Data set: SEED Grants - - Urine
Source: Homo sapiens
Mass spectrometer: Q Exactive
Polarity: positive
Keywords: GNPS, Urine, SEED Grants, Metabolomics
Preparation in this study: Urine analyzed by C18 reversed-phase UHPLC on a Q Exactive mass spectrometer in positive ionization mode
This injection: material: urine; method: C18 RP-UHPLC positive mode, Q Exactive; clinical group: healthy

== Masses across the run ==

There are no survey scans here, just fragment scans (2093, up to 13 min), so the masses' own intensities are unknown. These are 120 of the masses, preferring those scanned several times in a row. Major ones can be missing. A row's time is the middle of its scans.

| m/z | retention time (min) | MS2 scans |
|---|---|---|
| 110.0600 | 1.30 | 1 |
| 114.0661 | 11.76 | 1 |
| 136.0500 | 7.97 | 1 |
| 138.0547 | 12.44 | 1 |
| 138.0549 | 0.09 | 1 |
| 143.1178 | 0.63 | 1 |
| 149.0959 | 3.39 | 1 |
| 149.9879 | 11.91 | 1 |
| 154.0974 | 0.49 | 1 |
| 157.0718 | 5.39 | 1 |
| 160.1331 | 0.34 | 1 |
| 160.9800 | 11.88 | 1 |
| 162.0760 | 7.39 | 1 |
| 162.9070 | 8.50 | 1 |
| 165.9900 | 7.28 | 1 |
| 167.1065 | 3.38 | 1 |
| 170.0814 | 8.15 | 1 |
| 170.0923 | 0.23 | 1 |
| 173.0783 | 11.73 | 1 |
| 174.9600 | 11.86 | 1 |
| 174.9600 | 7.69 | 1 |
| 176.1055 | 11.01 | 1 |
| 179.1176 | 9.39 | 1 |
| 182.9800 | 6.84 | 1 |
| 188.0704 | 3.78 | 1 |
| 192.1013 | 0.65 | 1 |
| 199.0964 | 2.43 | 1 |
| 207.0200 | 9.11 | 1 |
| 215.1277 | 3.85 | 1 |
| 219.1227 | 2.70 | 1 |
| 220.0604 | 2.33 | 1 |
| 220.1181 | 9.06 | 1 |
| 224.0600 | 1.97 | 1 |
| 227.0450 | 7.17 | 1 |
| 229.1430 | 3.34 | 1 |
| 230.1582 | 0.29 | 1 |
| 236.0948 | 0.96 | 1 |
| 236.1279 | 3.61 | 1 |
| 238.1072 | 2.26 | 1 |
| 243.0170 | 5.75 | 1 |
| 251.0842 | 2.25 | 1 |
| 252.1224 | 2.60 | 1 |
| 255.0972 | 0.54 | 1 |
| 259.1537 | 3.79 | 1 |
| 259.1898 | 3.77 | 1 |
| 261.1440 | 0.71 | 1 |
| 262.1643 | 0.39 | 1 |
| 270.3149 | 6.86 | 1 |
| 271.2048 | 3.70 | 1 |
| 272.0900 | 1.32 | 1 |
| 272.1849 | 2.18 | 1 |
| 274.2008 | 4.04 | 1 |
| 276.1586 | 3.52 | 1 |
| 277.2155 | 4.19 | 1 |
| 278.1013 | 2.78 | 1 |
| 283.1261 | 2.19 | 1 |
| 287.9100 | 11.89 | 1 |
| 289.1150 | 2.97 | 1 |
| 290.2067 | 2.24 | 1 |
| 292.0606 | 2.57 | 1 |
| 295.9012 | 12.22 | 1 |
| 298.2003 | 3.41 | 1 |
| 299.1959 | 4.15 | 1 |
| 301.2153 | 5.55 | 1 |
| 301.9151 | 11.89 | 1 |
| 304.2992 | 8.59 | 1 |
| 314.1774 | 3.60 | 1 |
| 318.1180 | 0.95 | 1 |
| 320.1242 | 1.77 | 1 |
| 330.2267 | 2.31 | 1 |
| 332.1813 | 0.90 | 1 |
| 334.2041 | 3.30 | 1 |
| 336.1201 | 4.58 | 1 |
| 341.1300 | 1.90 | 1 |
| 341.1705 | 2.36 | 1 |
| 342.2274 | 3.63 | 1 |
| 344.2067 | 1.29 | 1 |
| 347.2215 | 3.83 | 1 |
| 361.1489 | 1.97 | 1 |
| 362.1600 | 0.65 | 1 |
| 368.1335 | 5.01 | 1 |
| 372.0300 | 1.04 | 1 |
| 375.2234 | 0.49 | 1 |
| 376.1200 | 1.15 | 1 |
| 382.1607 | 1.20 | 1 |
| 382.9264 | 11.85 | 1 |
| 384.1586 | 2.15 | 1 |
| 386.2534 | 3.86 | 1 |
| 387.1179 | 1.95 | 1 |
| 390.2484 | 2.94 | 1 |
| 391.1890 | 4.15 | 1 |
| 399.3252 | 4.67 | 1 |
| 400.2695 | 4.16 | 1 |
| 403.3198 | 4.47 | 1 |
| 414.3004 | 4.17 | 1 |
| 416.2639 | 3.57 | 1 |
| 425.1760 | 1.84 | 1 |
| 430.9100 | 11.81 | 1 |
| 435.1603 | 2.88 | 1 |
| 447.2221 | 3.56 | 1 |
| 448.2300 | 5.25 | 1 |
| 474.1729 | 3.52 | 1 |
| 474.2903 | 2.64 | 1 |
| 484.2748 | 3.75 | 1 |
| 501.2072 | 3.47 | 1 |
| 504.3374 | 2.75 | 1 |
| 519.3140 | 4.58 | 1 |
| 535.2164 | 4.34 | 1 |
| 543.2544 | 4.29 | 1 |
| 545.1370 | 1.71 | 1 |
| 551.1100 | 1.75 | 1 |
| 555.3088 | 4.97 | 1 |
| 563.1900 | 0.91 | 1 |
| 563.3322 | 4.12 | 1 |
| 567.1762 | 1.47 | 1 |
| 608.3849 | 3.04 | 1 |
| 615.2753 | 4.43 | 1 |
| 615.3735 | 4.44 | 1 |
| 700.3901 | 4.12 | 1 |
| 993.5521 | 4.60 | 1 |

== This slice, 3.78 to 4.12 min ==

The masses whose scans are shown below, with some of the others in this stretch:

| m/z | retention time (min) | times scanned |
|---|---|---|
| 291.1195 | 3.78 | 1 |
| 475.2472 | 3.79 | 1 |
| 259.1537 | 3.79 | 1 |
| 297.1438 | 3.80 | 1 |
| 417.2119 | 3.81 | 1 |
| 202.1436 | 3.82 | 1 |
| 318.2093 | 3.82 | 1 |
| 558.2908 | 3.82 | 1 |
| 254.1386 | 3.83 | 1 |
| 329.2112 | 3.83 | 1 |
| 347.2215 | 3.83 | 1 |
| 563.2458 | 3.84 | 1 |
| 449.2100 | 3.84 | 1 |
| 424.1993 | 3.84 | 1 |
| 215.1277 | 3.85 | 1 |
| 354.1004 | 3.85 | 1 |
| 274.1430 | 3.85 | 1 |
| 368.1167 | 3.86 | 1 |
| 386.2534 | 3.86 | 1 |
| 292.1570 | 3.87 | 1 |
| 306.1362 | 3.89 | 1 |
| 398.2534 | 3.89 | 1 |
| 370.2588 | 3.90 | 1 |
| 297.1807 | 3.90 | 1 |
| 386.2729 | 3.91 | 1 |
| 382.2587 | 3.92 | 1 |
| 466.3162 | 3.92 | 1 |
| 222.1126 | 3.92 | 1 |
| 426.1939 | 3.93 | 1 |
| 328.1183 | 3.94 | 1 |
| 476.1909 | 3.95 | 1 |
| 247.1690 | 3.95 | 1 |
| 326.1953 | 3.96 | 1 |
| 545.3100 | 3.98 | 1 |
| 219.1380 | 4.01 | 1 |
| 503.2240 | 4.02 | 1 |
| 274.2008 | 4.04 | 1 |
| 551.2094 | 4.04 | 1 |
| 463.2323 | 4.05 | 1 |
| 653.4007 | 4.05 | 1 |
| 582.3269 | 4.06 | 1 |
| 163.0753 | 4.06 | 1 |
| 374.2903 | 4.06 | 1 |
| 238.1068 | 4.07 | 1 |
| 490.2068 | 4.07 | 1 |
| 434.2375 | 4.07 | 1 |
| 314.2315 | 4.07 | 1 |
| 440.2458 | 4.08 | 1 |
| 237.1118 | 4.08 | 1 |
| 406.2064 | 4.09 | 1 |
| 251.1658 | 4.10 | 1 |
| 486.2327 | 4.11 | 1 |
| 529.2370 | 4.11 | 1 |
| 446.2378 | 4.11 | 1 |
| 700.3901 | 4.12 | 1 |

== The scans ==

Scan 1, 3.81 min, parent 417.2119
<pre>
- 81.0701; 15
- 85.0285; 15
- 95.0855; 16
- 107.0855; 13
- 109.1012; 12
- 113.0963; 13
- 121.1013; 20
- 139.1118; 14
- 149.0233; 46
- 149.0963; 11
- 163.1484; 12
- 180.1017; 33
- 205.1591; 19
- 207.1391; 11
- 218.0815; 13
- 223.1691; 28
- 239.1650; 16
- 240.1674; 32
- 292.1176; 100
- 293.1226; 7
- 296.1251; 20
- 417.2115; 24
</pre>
Likely formula C20H32O9 ([M+H]+, ion C20H33O9+). A better scan would help confirm this. (p = 0.72)

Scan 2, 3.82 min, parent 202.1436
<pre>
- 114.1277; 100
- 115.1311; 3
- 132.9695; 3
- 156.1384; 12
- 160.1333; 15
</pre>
Likely N-Acetylaminooctanoic acid, CCCCCCC(NC(C)=O)C(=O)O (C10H19NO3, [M+H]+). (p = 0.73). Class: Carboxylic acids and derivatives.
Chance of each structure for C10H19NO3 [M+H]+: N-Acetylaminooctanoic acid, CCCCCCC(NC(C)=O)C(=O)O 0.73; something else 0.27

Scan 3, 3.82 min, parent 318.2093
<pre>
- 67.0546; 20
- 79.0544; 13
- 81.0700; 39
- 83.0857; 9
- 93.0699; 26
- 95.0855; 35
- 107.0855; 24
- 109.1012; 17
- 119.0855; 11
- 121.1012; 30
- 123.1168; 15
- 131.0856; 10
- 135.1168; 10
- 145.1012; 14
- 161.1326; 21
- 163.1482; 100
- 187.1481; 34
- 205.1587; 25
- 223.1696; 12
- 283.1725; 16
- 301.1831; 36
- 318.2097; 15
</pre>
Likely formula C16H28O3S ([M+NH4]+, ion C16H32NO3S+). (p = 0.83)

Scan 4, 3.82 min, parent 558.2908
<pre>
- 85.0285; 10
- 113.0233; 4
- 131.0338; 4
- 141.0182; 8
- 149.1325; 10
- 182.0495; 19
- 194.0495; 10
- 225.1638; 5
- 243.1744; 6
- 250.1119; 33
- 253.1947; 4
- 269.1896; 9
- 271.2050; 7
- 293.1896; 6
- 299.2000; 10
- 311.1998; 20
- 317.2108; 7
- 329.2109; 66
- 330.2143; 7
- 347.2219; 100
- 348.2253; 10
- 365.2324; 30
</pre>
Likely formula C27H40O11 ([M+NH4]+, ion C27H44NO11+). (p = 0.98). Class: Steroids and steroid derivatives.
Chance of each structure for C27H40O11 [M+NH4]+: CC12CCC(OC3OC(C(=O)O)C(O)C(O)C3O)CC1CCC1C2C(=O)CC2(C)C1CCC2(O)C(=O)CO 0.30; CC12CCC(O)CC1CCC1C2C(=O)CC2(C)C1CCC2(O)C(=O)COC1OC(C(=O)O)C(O)C(O)C1O 0.19; something else 0.51

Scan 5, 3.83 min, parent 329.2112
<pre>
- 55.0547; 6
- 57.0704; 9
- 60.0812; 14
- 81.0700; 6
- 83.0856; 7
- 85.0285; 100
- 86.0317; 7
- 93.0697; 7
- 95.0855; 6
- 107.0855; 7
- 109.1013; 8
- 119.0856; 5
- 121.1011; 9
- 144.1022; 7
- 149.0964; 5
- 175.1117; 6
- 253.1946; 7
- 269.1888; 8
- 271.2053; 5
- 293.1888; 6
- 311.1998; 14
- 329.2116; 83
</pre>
The ion is C21H29O3+. (p = 1.00)

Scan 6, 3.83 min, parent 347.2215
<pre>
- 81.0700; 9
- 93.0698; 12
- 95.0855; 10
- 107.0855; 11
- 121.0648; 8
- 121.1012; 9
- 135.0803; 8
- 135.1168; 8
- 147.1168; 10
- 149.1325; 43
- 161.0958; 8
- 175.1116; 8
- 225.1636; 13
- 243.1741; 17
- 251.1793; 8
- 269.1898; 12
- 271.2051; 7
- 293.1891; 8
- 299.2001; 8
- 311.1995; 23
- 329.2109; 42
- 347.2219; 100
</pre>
The ion is C21H31O4+. (p = 1.00) Class: Steroids and steroid derivatives.

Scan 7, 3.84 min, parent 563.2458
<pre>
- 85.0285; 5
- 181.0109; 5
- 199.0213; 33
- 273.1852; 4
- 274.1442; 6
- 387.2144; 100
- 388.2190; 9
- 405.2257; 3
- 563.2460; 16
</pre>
Comes out with scan 4, and together they fit one molecule, C27H40O11, as [M+NH4]+ there and [M+Na]+ here. That would make the ion C27H40NaO11+.
Chance of each structure for C27H40O11 [M+Na]+: Tetrahydroaldosterone-3-glucuronide, CC12CCC(OC3OC(C(=O)O)C(O)C(O)C3O)CC1CCC1C2C2CC3(C(O)O2)C(C(=O)CO)CCC13 0.16; CC12CCC(O)CC1CCC1C2C(=O)CC2(C)C1CCC2(O)C(=O)COC1OC(C(=O)O)C(O)C(O)C1O 0.12; something else 0.72

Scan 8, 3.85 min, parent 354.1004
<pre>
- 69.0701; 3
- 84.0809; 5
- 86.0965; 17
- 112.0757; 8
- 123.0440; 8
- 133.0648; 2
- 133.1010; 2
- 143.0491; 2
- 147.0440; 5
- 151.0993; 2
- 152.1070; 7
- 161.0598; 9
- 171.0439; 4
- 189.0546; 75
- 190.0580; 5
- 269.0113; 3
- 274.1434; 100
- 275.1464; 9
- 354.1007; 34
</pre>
Likely formula C16H19NO6S ([M+H]+, ion C16H20NO6S+). (p = 0.99).
Chance of each structure for C16H19NO6S [M+H]+: O=C(C=CC=Cc1ccc(O)c(OS(=O)(=O)O)c1)N1CCCCC1 (in silico) 0.08; O=C(C=CC=Cc1ccc(OS(=O)(=O)O)c(O)c1)N1CCCCC1 (in silico) 0.07; something else 0.85

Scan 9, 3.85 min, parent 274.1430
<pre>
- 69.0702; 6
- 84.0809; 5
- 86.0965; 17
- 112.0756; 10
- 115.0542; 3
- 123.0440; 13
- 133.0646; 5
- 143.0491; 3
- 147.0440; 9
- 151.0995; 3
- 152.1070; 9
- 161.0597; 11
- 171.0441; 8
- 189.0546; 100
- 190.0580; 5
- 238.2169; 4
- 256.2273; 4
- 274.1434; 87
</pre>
The ion is C16H20NO3+. (p = 1.00) Class: Piperidines.

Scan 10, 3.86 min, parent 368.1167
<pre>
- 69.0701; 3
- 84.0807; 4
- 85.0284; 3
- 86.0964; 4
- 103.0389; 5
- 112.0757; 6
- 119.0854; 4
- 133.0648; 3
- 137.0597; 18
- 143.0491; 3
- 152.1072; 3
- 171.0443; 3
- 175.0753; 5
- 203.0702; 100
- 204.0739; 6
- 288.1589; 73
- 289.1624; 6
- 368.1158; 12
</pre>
Likely formula C17H21NO6S ([M+H]+, ion C17H22NO6S+). (p = 0.99).
Chance of each structure for C17H21NO6S [M+H]+: COc1cc(C=CC=CC(=O)N2CCCCC2)ccc1OS(=O)(=O)O (in silico) 0.21; something else 0.79

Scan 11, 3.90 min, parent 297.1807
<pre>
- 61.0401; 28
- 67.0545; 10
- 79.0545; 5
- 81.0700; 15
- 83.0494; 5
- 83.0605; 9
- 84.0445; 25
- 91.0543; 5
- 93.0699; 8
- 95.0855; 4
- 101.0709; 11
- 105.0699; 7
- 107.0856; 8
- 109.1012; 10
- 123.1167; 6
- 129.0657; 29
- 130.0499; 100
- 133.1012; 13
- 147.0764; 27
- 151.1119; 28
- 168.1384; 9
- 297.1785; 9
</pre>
Likely formula C15H24N2O4 ([M+H]+, ion C15H25N2O4+). (p = 0.73) Class: Carboxylic acids and derivatives.

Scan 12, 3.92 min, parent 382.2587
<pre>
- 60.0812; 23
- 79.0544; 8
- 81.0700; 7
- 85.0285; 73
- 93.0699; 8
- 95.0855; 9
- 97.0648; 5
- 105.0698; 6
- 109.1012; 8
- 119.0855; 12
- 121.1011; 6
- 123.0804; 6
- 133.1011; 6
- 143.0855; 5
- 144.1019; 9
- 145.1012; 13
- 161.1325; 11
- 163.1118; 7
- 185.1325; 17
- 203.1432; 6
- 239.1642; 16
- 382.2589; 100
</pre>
Fragments are those of a acylcarnitine. Mass fits CAR 14:3;O, C21H35NO5, as [M+H]+.

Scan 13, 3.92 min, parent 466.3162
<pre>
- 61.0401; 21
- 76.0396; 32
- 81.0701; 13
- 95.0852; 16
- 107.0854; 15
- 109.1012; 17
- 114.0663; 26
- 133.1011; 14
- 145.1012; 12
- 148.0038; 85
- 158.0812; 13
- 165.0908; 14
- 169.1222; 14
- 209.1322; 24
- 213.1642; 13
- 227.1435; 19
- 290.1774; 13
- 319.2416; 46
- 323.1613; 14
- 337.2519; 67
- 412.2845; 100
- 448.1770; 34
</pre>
[M+H]+ of C26H43NO6: glycocholic acid, CC(CCC(=O)NCC(=O)O)C1CCC2C3C(O)CC4CC(O)CCC4(C)C3CC(O)C12C, or an isomer much like it. (p = 1.00). Class: Steroids and steroid derivatives.
Chance of each structure for C26H43NO6 [M+H]+: glycocholic acid, CC(CCC(=O)NCC(=O)O)C1CCC2C3C(O)CC4CC(O)CCC4(C)C3CC(O)C12C 0.12; CC(CCC(=O)NCC(=O)O)C1CCC2C3(O)CCC4CC(O)CCC4(C)C3CC(O)C12C 0.06; something else 0.82

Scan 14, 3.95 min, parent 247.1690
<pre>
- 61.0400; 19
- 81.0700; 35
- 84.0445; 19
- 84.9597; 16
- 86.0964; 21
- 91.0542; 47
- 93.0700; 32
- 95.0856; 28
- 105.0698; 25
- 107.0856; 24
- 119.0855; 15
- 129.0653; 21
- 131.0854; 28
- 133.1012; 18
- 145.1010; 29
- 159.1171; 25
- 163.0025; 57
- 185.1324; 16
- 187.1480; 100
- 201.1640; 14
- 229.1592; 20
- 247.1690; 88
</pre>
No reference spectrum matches. No formula scored well. Neutral losses: H2O to 229.1592, CH2O2 to 201.1640, C2H4O2 to 187.1480. Low-mass fragments fit 145.1010 C11H13+, 95.0856 C7H11+, 93.0700 C7H9+, 91.0542 C7H7+, 81.0700 C6H9+.

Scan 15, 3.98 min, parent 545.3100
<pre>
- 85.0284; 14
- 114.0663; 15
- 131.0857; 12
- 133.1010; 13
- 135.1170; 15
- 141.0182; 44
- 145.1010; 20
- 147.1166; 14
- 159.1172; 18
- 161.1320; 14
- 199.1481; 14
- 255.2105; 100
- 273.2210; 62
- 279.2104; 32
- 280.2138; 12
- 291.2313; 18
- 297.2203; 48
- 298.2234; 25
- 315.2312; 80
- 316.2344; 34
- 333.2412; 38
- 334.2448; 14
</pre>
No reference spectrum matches. No formula scored well. Low-mass fragments fit 159.1172 C12H15+, 147.1166 C11H15+, 145.1010 C11H13+, 135.1170 C10H15+, 85.0284 C4H5O2+.

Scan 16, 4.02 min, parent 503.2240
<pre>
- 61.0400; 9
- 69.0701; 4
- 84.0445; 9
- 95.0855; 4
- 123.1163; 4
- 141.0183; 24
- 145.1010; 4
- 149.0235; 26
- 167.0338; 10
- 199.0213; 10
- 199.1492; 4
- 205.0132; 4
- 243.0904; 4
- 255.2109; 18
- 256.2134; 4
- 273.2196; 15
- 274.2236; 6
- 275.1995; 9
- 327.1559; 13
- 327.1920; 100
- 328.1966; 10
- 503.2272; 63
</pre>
Likely formula C25H36O9 ([M+Na]+, ion C25H36NaO9+). (p = 0.92)

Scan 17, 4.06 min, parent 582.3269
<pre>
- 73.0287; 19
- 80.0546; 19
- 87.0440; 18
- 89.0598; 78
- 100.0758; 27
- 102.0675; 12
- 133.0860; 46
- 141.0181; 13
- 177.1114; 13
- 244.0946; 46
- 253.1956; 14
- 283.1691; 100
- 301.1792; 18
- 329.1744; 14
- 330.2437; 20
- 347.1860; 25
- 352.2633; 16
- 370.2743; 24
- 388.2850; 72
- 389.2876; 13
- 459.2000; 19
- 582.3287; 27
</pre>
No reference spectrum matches. Tentative formulas, best first: C30H48NO10+, score 0.84. Low-mass fragments fit 133.0860 C6H13O3+, 100.0758 C5H10NO+, 89.0598 C4H9O2+, 87.0440 C4H7O2+, 73.0287 C3H5O2+.

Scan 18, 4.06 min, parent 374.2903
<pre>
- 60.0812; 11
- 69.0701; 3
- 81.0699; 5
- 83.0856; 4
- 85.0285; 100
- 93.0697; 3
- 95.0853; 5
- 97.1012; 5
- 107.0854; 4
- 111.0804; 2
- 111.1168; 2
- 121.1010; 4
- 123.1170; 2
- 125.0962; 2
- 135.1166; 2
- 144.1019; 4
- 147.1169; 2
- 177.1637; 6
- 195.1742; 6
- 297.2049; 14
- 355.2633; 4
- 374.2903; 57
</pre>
CAR 13:0;O, C20H39NO5, [M+H]+; acylcarnitine by its class-specific fragments.

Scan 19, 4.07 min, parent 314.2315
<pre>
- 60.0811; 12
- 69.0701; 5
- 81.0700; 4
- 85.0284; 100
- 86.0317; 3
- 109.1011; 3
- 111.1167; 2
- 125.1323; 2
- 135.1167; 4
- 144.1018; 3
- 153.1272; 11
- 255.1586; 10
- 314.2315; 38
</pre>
Level 3: CAR 10:1 | C17H31NO4 | [M+H]+.

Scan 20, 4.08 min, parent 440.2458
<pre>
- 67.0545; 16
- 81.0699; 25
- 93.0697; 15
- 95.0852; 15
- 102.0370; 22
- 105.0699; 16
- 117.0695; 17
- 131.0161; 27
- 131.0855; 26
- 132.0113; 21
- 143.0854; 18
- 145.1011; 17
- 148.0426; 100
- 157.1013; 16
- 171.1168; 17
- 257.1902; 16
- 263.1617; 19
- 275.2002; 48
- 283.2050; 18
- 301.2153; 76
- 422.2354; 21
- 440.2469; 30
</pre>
The ion is C23H38NO5S+. (p = 0.99)

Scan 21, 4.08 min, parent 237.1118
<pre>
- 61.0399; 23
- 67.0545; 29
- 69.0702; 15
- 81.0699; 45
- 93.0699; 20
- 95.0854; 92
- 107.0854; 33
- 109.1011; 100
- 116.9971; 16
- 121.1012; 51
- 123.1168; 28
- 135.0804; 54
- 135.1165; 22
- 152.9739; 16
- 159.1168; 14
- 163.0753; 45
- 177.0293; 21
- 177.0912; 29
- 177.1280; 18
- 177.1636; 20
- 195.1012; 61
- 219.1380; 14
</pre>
The ion is C13H17O4+. (p = 0.99)

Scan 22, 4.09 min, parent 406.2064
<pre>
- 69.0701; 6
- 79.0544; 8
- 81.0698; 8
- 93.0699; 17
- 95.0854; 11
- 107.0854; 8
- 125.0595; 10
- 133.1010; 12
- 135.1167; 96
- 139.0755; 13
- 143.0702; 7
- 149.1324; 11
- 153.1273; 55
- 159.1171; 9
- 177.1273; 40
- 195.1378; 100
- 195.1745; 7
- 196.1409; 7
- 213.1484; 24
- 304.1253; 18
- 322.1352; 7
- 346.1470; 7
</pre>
Likely formula C18H28O9 ([M+NH4]+, ion C18H32NO9+). (p = 0.99)

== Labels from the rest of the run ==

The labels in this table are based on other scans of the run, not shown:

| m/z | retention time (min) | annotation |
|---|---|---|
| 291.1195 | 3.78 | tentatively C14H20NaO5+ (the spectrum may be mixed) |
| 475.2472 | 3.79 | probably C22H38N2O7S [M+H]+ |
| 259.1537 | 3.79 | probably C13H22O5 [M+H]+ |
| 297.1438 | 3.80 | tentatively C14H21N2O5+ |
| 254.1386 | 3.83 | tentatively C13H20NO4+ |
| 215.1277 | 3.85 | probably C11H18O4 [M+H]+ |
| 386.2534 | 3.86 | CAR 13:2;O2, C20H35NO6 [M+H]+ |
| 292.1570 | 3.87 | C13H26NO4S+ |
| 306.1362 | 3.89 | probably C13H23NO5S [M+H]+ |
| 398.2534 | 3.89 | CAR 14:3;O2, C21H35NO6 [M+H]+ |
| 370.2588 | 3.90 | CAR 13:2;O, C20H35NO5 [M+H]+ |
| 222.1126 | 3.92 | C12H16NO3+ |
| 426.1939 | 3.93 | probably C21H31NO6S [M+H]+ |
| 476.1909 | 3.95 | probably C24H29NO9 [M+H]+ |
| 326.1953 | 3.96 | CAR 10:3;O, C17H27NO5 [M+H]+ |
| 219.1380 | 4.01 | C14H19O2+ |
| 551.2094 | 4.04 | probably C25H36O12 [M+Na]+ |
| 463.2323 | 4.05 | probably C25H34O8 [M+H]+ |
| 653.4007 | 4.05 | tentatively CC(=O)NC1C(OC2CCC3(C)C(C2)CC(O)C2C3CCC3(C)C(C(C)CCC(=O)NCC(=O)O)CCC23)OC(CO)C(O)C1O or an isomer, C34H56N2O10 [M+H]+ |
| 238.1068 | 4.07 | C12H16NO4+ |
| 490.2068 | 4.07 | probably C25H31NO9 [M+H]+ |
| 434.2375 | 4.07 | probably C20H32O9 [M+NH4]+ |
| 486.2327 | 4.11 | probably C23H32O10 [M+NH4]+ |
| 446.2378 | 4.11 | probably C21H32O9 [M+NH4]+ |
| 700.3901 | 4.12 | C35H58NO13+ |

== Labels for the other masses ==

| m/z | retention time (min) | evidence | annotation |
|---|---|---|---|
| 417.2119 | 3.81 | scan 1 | probably C20H32O9 [M+H]+ |
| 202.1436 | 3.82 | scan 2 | likely N-Acetylaminooctanoic acid, C10H19NO3 [M+H]+ |
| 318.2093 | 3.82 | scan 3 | probably C16H28O3S [M+NH4]+ |
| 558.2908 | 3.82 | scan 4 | probably C27H40O11 [M+NH4]+ |
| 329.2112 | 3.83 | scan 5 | C21H29O3+ |
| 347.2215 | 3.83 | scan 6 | C21H31O4+ |
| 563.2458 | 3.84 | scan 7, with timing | probably [M+Na]+ of the molecule that gives 558.2908 (C27H40O11) |
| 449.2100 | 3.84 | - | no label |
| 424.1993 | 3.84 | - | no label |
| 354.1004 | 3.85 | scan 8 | probably C16H19NO6S [M+H]+ |
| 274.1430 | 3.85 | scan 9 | C16H20NO3+ |
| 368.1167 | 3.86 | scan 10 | probably C17H21NO6S [M+H]+ |
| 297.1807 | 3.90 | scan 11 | probably C15H24N2O4 [M+H]+ |
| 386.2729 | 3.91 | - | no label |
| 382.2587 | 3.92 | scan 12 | CAR 14:3;O, C21H35NO5 [M+H]+ |
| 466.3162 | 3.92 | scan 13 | glycocholic acid or an isomer, C26H43NO6 [M+H]+ |
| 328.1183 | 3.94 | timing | probably [M+Na]+ of the molecule that gives 306.1362 (C13H23NO5S) |
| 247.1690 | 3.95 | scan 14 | no label |
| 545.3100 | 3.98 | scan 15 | no label |
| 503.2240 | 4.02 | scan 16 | probably C25H36O9 [M+Na]+ |
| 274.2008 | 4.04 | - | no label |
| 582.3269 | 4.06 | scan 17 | no label |
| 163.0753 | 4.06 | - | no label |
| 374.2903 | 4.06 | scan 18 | CAR 13:0;O, C20H39NO5 [M+H]+ |
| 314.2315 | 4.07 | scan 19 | CAR 10:1, C17H31NO4 [M+H]+ |
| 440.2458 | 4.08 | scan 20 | C23H38NO5S+ |
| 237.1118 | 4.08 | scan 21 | C13H17O4+ |
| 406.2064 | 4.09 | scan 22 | probably C18H28O9 [M+NH4]+ |
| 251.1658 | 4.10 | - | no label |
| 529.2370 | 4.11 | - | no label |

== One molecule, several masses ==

- At 3.82 min, 2 masses probably come from one molecule, C27H40O11: 558.2908 [M+NH4]+ and 563.2458 [M+Na]+.
- At 3.89 min, 2 masses probably come from one molecule, C13H23NO5S: 306.1362 [M+H]+ and 328.1183 [M+Na]+.